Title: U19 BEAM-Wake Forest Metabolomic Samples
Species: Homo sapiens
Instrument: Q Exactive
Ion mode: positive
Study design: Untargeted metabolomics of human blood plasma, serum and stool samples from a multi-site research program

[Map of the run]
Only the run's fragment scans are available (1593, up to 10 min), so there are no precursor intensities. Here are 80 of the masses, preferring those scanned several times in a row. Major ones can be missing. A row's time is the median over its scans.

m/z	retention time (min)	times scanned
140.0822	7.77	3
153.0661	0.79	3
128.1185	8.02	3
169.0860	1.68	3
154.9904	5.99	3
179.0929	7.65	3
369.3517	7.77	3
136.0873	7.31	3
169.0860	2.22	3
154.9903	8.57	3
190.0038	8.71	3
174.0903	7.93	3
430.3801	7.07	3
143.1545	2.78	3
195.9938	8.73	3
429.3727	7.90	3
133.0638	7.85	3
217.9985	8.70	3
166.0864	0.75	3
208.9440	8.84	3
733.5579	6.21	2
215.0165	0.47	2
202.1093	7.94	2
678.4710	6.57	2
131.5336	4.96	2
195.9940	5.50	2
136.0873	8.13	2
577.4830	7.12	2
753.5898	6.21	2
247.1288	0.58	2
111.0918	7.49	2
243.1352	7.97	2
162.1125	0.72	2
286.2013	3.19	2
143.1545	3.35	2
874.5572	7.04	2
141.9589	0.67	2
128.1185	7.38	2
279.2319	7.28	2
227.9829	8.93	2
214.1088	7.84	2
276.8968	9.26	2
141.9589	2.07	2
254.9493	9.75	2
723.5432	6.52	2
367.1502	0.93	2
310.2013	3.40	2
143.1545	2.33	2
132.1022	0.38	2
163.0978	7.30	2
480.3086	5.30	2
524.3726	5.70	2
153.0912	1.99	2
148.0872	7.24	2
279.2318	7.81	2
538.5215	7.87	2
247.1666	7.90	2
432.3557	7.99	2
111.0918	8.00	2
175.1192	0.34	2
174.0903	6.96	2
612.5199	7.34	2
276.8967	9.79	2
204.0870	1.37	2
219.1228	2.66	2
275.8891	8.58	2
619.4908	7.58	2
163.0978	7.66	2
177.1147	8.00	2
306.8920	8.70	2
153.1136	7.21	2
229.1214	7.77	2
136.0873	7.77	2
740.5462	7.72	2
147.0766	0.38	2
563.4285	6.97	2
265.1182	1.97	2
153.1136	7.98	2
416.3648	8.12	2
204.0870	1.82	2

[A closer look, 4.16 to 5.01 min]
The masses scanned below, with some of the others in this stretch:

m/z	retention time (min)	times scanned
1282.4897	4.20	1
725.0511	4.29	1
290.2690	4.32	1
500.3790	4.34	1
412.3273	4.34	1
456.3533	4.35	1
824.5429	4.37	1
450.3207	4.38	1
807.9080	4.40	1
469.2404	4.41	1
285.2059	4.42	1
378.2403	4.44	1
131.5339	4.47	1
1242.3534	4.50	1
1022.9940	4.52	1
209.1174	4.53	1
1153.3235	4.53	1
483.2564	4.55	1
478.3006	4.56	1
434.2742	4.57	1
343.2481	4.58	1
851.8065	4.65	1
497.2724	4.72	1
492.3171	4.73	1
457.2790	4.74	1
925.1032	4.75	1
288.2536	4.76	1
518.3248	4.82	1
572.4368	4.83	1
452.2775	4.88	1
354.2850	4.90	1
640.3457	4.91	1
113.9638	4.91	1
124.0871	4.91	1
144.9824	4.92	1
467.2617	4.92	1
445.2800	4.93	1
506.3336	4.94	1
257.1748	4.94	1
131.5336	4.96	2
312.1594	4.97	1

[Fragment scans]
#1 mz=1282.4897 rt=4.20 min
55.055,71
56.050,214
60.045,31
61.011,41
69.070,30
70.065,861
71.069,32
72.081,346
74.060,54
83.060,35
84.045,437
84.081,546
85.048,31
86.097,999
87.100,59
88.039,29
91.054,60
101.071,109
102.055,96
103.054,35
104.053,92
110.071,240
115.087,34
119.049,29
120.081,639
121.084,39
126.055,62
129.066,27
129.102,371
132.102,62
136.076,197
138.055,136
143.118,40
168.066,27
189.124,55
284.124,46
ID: Fragments with one fitting formula: 138.055 C7H8NO2+, 136.076 C8H10NO+, 132.102 C6H14NO2+, 129.102 C6H13N2O+, 126.055 C6H8NO2+, 120.081 C8H10N+, 110.071 C5H8N3+, 102.055 C4H8NO2+, 101.071 C4H9N2O+, 91.054 C7H7+, 86.097 C5H12N+, 84.081 C5H10N+, 84.045 C4H6NO+, 74.060 C3H8NO+, 72.081 C4H10N+, 70.065 C4H8N+, 56.050 C3H6N+, 55.055 C4H7+.

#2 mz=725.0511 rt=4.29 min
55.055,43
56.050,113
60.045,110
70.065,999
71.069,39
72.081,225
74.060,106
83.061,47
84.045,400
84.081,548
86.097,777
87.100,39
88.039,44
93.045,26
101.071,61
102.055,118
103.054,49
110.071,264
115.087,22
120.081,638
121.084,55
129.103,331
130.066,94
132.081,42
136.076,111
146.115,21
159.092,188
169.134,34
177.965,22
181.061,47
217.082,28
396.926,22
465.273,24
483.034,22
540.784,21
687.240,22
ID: Fragments with one fitting formula: 159.092 C10H11N2+, 136.076 C8H10NO+, 130.066 C9H8N+, 129.103 C6H13N2O+, 120.081 C8H10N+, 110.071 C5H8N3+, 102.055 C4H8NO2+, 101.071 C4H9N2O+, 86.097 C5H12N+, 84.081 C5H10N+, 84.045 C4H6NO+, 74.060 C3H8NO+, 72.081 C4H10N+, 70.065 C4H8N+, 60.045 C2H6NO+, 56.050 C3H6N+.

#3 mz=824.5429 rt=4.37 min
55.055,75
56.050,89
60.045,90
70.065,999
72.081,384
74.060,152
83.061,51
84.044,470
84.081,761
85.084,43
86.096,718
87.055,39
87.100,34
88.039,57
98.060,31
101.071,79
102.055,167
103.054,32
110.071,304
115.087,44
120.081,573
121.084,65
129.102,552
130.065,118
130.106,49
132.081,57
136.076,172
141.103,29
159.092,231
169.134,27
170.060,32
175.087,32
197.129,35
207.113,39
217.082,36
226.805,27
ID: Fragments with one fitting formula: 159.092 C10H11N2+, 136.076 C8H10NO+, 132.081 C9H10N+, 130.065 C9H8N+, 129.102 C6H13N2O+, 120.081 C8H10N+, 110.071 C5H8N3+, 102.055 C4H8NO2+, 101.071 C4H9N2O+, 88.039 C3H6NO2+, 86.096 C5H12N+, 84.081 C5H10N+, 84.044 C4H6NO+, 83.061 C4H7N2+, 74.060 C3H8NO+, 72.081 C4H10N+, 70.065 C4H8N+, 60.045 C2H6NO+, 56.050 C3H6N+, 55.055 C4H7+.

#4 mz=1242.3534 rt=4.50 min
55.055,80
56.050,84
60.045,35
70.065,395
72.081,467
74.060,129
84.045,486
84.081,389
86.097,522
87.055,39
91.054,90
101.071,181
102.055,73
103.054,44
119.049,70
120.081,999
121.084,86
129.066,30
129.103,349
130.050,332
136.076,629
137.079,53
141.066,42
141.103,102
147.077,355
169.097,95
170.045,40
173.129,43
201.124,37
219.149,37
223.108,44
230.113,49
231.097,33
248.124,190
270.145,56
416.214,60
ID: Fragments with one fitting formula: 169.097 C8H13N2O2+, 147.077 C5H11N2O3+, 141.103 C7H13N2O+, 136.076 C8H10NO+, 130.050 C5H8NO3+, 129.103 C6H13N2O+, 120.081 C8H10N+, 102.055 C4H8NO2+, 101.071 C4H9N2O+, 91.054 C7H7+, 86.097 C5H12N+, 84.081 C5H10N+, 84.045 C4H6NO+, 74.060 C3H8NO+, 72.081 C4H10N+, 70.065 C4H8N+, 56.050 C3H6N+, 55.055 C4H7+.

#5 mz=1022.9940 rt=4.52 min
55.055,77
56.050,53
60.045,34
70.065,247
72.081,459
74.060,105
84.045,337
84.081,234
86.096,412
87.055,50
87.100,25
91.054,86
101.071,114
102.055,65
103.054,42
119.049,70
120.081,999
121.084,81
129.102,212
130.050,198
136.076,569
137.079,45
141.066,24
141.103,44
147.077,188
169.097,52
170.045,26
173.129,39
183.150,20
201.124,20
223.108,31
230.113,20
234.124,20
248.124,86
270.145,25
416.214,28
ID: Fragments with one fitting formula: 169.097 C8H13N2O2+, 147.077 C5H11N2O3+, 136.076 C8H10NO+, 130.050 C5H8NO3+, 129.102 C6H13N2O+, 120.081 C8H10N+, 102.055 C4H8NO2+, 101.071 C4H9N2O+, 91.054 C7H7+, 86.096 C5H12N+, 84.081 C5H10N+, 84.045 C4H6NO+, 74.060 C3H8NO+, 72.081 C4H10N+, 70.065 C4H8N+, 56.050 C3H6N+, 55.055 C4H7+.

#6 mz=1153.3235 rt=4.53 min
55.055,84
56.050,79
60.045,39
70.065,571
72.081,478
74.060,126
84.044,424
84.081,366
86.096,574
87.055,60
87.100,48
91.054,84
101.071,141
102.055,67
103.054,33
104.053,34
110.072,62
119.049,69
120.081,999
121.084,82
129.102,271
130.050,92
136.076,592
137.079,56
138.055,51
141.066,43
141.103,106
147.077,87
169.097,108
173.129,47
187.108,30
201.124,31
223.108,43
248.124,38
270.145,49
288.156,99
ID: Fragments with one fitting formula: 169.097 C8H13N2O2+, 147.077 C5H11N2O3+, 141.103 C7H13N2O+, 138.055 C7H8NO2+, 136.076 C8H10NO+, 130.050 C5H8NO3+, 129.102 C6H13N2O+, 120.081 C8H10N+, 110.072 C5H8N3+, 102.055 C4H8NO2+, 101.071 C4H9N2O+, 91.054 C7H7+, 87.055 C3H7N2O+, 86.096 C5H12N+, 84.081 C5H10N+, 84.044 C4H6NO+, 74.060 C3H8NO+, 72.081 C4H10N+, 70.065 C4H8N+, 56.050 C3H6N+, 55.055 C4H7+.

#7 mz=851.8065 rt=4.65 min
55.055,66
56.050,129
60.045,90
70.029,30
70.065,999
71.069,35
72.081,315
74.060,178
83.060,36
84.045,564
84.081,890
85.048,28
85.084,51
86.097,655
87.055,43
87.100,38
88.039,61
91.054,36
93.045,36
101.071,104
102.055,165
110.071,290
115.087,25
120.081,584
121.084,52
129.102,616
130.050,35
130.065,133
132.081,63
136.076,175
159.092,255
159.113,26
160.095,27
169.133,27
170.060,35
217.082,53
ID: Fragments with one fitting formula: 159.092 C10H11N2+, 136.076 C8H10NO+, 132.081 C9H10N+, 130.065 C9H8N+, 129.102 C6H13N2O+, 120.081 C8H10N+, 110.071 C5H8N3+, 102.055 C4H8NO2+, 101.071 C4H9N2O+, 88.039 C3H6NO2+, 86.097 C5H12N+, 84.081 C5H10N+, 84.045 C4H6NO+, 74.060 C3H8NO+, 72.081 C4H10N+, 70.065 C4H8N+, 60.045 C2H6NO+, 56.050 C3H6N+, 55.055 C4H7+.

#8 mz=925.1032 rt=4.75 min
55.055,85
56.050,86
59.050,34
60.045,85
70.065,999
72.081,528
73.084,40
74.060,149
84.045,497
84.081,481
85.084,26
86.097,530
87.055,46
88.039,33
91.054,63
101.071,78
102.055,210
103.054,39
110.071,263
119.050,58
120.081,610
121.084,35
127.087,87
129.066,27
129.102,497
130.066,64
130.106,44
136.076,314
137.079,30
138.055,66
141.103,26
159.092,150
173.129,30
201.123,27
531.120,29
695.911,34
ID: Fragments with one fitting formula: 159.092 C10H11N2+, 138.055 C7H8NO2+, 136.076 C8H10NO+, 130.066 C9H8N+, 129.102 C6H13N2O+, 127.087 C6H11N2O+, 120.081 C8H10N+, 110.071 C5H8N3+, 102.055 C4H8NO2+, 101.071 C4H9N2O+, 91.054 C7H7+, 86.097 C5H12N+, 84.081 C5H10N+, 84.045 C4H6NO+, 74.060 C3H8NO+, 72.081 C4H10N+, 70.065 C4H8N+, 60.045 C2H6NO+, 56.050 C3H6N+, 55.055 C4H7+.

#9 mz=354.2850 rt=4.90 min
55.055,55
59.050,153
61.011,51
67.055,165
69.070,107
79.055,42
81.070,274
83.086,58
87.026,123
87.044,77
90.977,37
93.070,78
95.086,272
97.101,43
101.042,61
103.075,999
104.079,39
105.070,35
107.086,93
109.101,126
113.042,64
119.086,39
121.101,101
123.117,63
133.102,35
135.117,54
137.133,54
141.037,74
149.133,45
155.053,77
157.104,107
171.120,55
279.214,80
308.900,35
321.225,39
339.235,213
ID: Ion C17H40NO6+, likely [M+NH4]+ of C17H36O6; structure open.
Ranked candidates for C17H36O6 [M+NH4]+: CCCCOCCOCCOCOCCOCCOCCCC, p=0.53 | CC(C)COCCOCCOCOCCOCCOCC(C)C, p=0.06 | other, p=0.41
Assigned peaks: 55.055: C4H7+ | 59.050: C3H7O+ | 67.055: C5H7+ | 69.070: C5H9+ | 79.055: C6H7+ | 81.070: C6H9+ | 83.086: C6H11+ | 87.044: C4H7O2+ | 93.070: C7H9+ | 95.086: C7H11+ | 97.101: C7H13+ | 103.075: C5H11O2+ | 107.086: C8H11+ | 109.101: C8H13+ | 121.101: C9H13+ | 123.117: C9H15+ | 135.117: C10H15+ | 137.133: C10H17+ | 149.133: C11H17+

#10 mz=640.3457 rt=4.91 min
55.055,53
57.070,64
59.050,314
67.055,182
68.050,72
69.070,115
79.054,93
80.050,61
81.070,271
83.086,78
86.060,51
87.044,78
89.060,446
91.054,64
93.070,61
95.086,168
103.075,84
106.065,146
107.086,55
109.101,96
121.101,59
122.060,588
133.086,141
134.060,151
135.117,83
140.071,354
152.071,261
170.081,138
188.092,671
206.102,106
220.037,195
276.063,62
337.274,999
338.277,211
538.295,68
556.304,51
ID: Ion C29H55NO12P+, likely [M+H]+ of C29H54NO12P; structure open.
Ranked candidates for C29H54NO12P [M+H]+: CCCCCC=CCC=CCCCCCCCC(=O)OCC(O)COP(=O)(O)OCCNCC1(O)OCC(O)C(O)C1O, p=0.39 | CCCCCC=CCC=CCCCCCCCC(=O)OC(CO)COP(=O)(O)OCCNCC1(O)OCC(O)C(O)C1O, p=0.27 | Hexosyl LPE 18:2, CCCCCC=CCC=CCCCCCCCC(=O)OC(CO)COP(=O)(O)OCCNC1OC(CO)C(O)C(O)C1O, p=0.06 | other, p=0.28
Assigned peaks: 55.055: C4H7+ | 57.070: C4H9+ | 59.050: C3H7O+ | 67.055: C5H7+ | 68.050: C4H6N+ | 69.070: C5H9+ | 79.054: C6H7+ | 80.050: C5H6N+ | 81.070: C6H9+ | 83.086: C6H11+ | 86.060: C4H8NO+ | 87.044: C4H7O2+ | 89.060: C4H9O2+ | 91.054: C7H7+ | 93.070: C7H9+ | 95.086: C7H11+ | 103.075: C5H11O2+ | 106.065: C7H8N+ | 107.086: C8H11+ | 109.101: C8H13+ | 121.101: C9H13+ | 122.060: C7H8NO+ | 133.086: C6H13O3+ | 134.060: C8H8NO+ | 135.117: C10H15+ | 140.071: C7H10NO2+ | 152.071: C8H10NO2+ | 170.081: C8H12NO3+ | 188.092: C8H14NO4+ | 206.102: C8H16NO5+ | 220.037: C7H11NO5P+ | 276.063: C10H15NO6P+ | 337.274: C21H37O3+ | 538.295: C28H45NO7P+ | 556.304: C28H47NO8P+

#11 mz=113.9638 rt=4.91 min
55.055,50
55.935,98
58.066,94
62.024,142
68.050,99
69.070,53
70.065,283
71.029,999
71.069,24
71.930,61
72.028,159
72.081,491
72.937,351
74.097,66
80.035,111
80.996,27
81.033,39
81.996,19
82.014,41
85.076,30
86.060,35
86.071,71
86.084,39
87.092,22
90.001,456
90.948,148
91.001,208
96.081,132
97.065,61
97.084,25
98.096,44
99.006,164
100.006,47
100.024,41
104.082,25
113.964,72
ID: No annotation.

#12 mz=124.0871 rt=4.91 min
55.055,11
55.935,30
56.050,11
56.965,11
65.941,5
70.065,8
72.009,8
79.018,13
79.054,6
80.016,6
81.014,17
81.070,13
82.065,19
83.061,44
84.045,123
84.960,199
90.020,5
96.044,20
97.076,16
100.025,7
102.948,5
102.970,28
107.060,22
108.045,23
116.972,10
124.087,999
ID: Best ion formula, uncertain: C6H10N3+. This spectrum alone may not be enough to confirm it.

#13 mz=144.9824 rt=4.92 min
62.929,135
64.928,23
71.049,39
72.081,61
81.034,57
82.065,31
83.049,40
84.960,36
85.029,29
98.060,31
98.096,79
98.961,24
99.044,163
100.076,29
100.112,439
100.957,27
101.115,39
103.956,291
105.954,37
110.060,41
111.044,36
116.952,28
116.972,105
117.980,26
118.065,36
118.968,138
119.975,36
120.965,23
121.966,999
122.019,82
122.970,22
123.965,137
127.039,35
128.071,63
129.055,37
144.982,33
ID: Likely inorganic or metal-containing ion. A better scan would help confirm this.

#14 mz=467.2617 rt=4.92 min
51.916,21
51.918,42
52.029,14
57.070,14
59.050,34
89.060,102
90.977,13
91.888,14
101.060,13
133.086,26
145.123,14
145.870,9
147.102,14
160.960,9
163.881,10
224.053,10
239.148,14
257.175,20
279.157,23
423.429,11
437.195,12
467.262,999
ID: Ion C23H40NaO8+, likely [M+Na]+ of C23H40O8; structure open.
Assigned peaks: 57.070: C4H9+ | 59.050: C3H7O+ | 89.060: C4H9O2+ | 101.060: C5H9O2+ | 133.086: C6H13O3+ | 145.123: C8H17O2+ | 147.102: C7H15O3+ | 239.148: C10H23O6+ | 257.175: C14H25O4+ | 279.157: C14H24NaO4+ | 467.262: C23H40NaO8+ (precursor)

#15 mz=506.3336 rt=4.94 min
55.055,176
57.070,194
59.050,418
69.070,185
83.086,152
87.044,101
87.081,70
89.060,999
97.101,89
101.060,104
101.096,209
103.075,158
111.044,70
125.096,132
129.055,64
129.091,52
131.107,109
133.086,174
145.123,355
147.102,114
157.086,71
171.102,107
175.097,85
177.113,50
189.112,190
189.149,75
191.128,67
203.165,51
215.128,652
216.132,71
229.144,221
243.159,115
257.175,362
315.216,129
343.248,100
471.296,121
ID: Best ion formula, uncertain: C25H48NO9+. This ion alone may not settle the call.
Assigned peaks: 55.055: C4H7+ | 57.070: C4H9+ | 59.050: C3H7O+ | 69.070: C5H9+ | 83.086: C6H11+ | 87.044: C4H7O2+ | 87.081: C5H11O+ | 89.060: C4H9O2+ | 97.101: C7H13+ | 101.060: C5H9O2+ | 101.096: C6H13O+ | 103.075: C5H11O2+ | 111.044: C6H7O2+ | 125.096: C8H13O+ | 129.055: C6H9O3+ | 129.091: C7H13O2+ | 131.107: C7H15O2+ | 133.086: C6H13O3+ | 145.123: C8H17O2+ | 147.102: C7H15O3+ | 157.086: C8H13O3+ | 171.102: C9H15O3+ | 175.097: C8H15O4+ | 177.113: C8H17O4+ | 189.112: C9H17O4+ | 189.149: C10H21O3+ | 191.128: C9H19O4+ | 203.165: C11H23O3+ | 215.128: C11H19O4+ | 229.144: C12H21O4+ | 243.159: C13H23O4+ | 257.175: C14H25O4+ | 315.216: C17H31O5+ | 343.248: C19H35O5+ | 471.296: C25H43O8+

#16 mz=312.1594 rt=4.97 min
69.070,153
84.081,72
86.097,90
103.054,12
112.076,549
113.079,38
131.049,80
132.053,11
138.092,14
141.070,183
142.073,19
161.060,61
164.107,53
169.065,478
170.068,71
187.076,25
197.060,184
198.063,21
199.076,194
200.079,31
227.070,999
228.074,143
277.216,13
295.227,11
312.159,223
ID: Likely Piperettine, O=C(C=CC=CC=Cc1ccc2c(c1)OCO2)N1CCCCC1 (C19H21NO3, [M+H]+). Likely class: Benzodioxoles.
Ranked candidates for C19H21NO3 [M+H]+: Piperettine, O=C(C=CC=CC=Cc1ccc2c(c1)OCO2)N1CCCCC1, p=0.72 | other, p=0.28
Assigned peaks: 69.070: C5H9+ | 84.081: C5H10N+ tetrahydropyridinium (piperidine type) | 86.097: C5H12N+ from *N1CCCCC1 | 112.076: C6H10NO+ from *C(=O)N1CCCCC1 | 131.049: C9H7O+ | 141.070: C11H9+ | 161.060: C10H9O2+ | 164.107: C10H14NO+ from *C=CC=CC(=O)N1CCCCC1 | 169.065: C12H9O+ | 197.060: C13H9O2+ | 199.076: C13H11O2+ from *C=CC=CC=Cc1ccc2c(c1)OCO2 | 227.070: C14H11O3+ from *C(=O)C=CC=CC=Cc1ccc2c(c1)OCO2 | 312.159: C19H22NO3+ (precursor)

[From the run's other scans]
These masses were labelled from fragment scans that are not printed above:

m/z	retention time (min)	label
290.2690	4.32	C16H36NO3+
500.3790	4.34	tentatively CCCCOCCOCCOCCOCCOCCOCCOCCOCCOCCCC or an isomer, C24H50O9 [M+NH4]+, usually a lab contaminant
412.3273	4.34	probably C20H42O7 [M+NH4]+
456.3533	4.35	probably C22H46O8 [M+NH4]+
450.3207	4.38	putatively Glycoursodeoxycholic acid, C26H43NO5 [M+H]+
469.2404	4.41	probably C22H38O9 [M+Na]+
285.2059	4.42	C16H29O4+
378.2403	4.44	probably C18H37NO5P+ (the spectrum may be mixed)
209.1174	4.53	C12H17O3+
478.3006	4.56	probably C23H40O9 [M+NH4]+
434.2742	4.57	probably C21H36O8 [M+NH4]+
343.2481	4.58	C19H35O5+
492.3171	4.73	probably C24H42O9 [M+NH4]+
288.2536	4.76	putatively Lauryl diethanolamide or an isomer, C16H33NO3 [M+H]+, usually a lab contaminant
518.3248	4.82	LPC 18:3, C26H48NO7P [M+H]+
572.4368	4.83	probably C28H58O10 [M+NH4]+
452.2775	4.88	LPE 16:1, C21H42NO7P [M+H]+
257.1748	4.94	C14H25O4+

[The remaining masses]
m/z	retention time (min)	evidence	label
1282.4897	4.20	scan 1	no label
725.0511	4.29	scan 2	no label
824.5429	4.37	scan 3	no label
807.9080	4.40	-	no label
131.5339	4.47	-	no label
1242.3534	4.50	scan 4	no label
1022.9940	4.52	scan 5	no label
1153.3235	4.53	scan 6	no label
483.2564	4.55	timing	probably [M+Na]+ of the molecule that gives 478.3006 (C23H40O9)
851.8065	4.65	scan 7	no label
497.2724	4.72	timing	probably [M+Na]+ of the molecule that gives 492.3171 (C24H42O9)
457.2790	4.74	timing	probably [M+H-H2O]+ of the molecule that gives 492.3171 (C24H42O9)
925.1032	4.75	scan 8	no label
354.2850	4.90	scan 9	probably C17H36O6 [M+NH4]+
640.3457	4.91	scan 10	probably C29H54NO12P [M+H]+
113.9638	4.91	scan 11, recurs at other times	no label (perhaps background, or a peak's tail)
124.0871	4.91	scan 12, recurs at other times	tentatively C6H10N3+ (perhaps background, or a peak's tail)
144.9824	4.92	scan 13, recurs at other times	probably an inorganic or metal-containing ion (perhaps background, or a peak's tail)
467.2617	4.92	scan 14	probably C23H40O8 [M+Na]+
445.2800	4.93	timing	probably [M+H]+ of the molecule that gives 467.2617 (C23H40O8)
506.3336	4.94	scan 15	tentatively C25H48NO9+
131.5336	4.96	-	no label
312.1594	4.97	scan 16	likely Piperettine, C19H21NO3 [M+H]+

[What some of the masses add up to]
- At 4.56 min, 2 masses probably come from one molecule, C23H40O9: 478.3006 [M+NH4]+ and 483.2564 [M+Na]+.
- At 4.73 min, 3 masses probably come from one molecule, C24H42O9: 492.3171 [M+NH4]+, 497.2724 [M+Na]+ and 457.2790 [M+H-H2O]+.
- At 4.92 min, 2 masses probably come from one molecule, C23H40O8: 467.2617 [M+Na]+ and 445.2800 [M+H]+.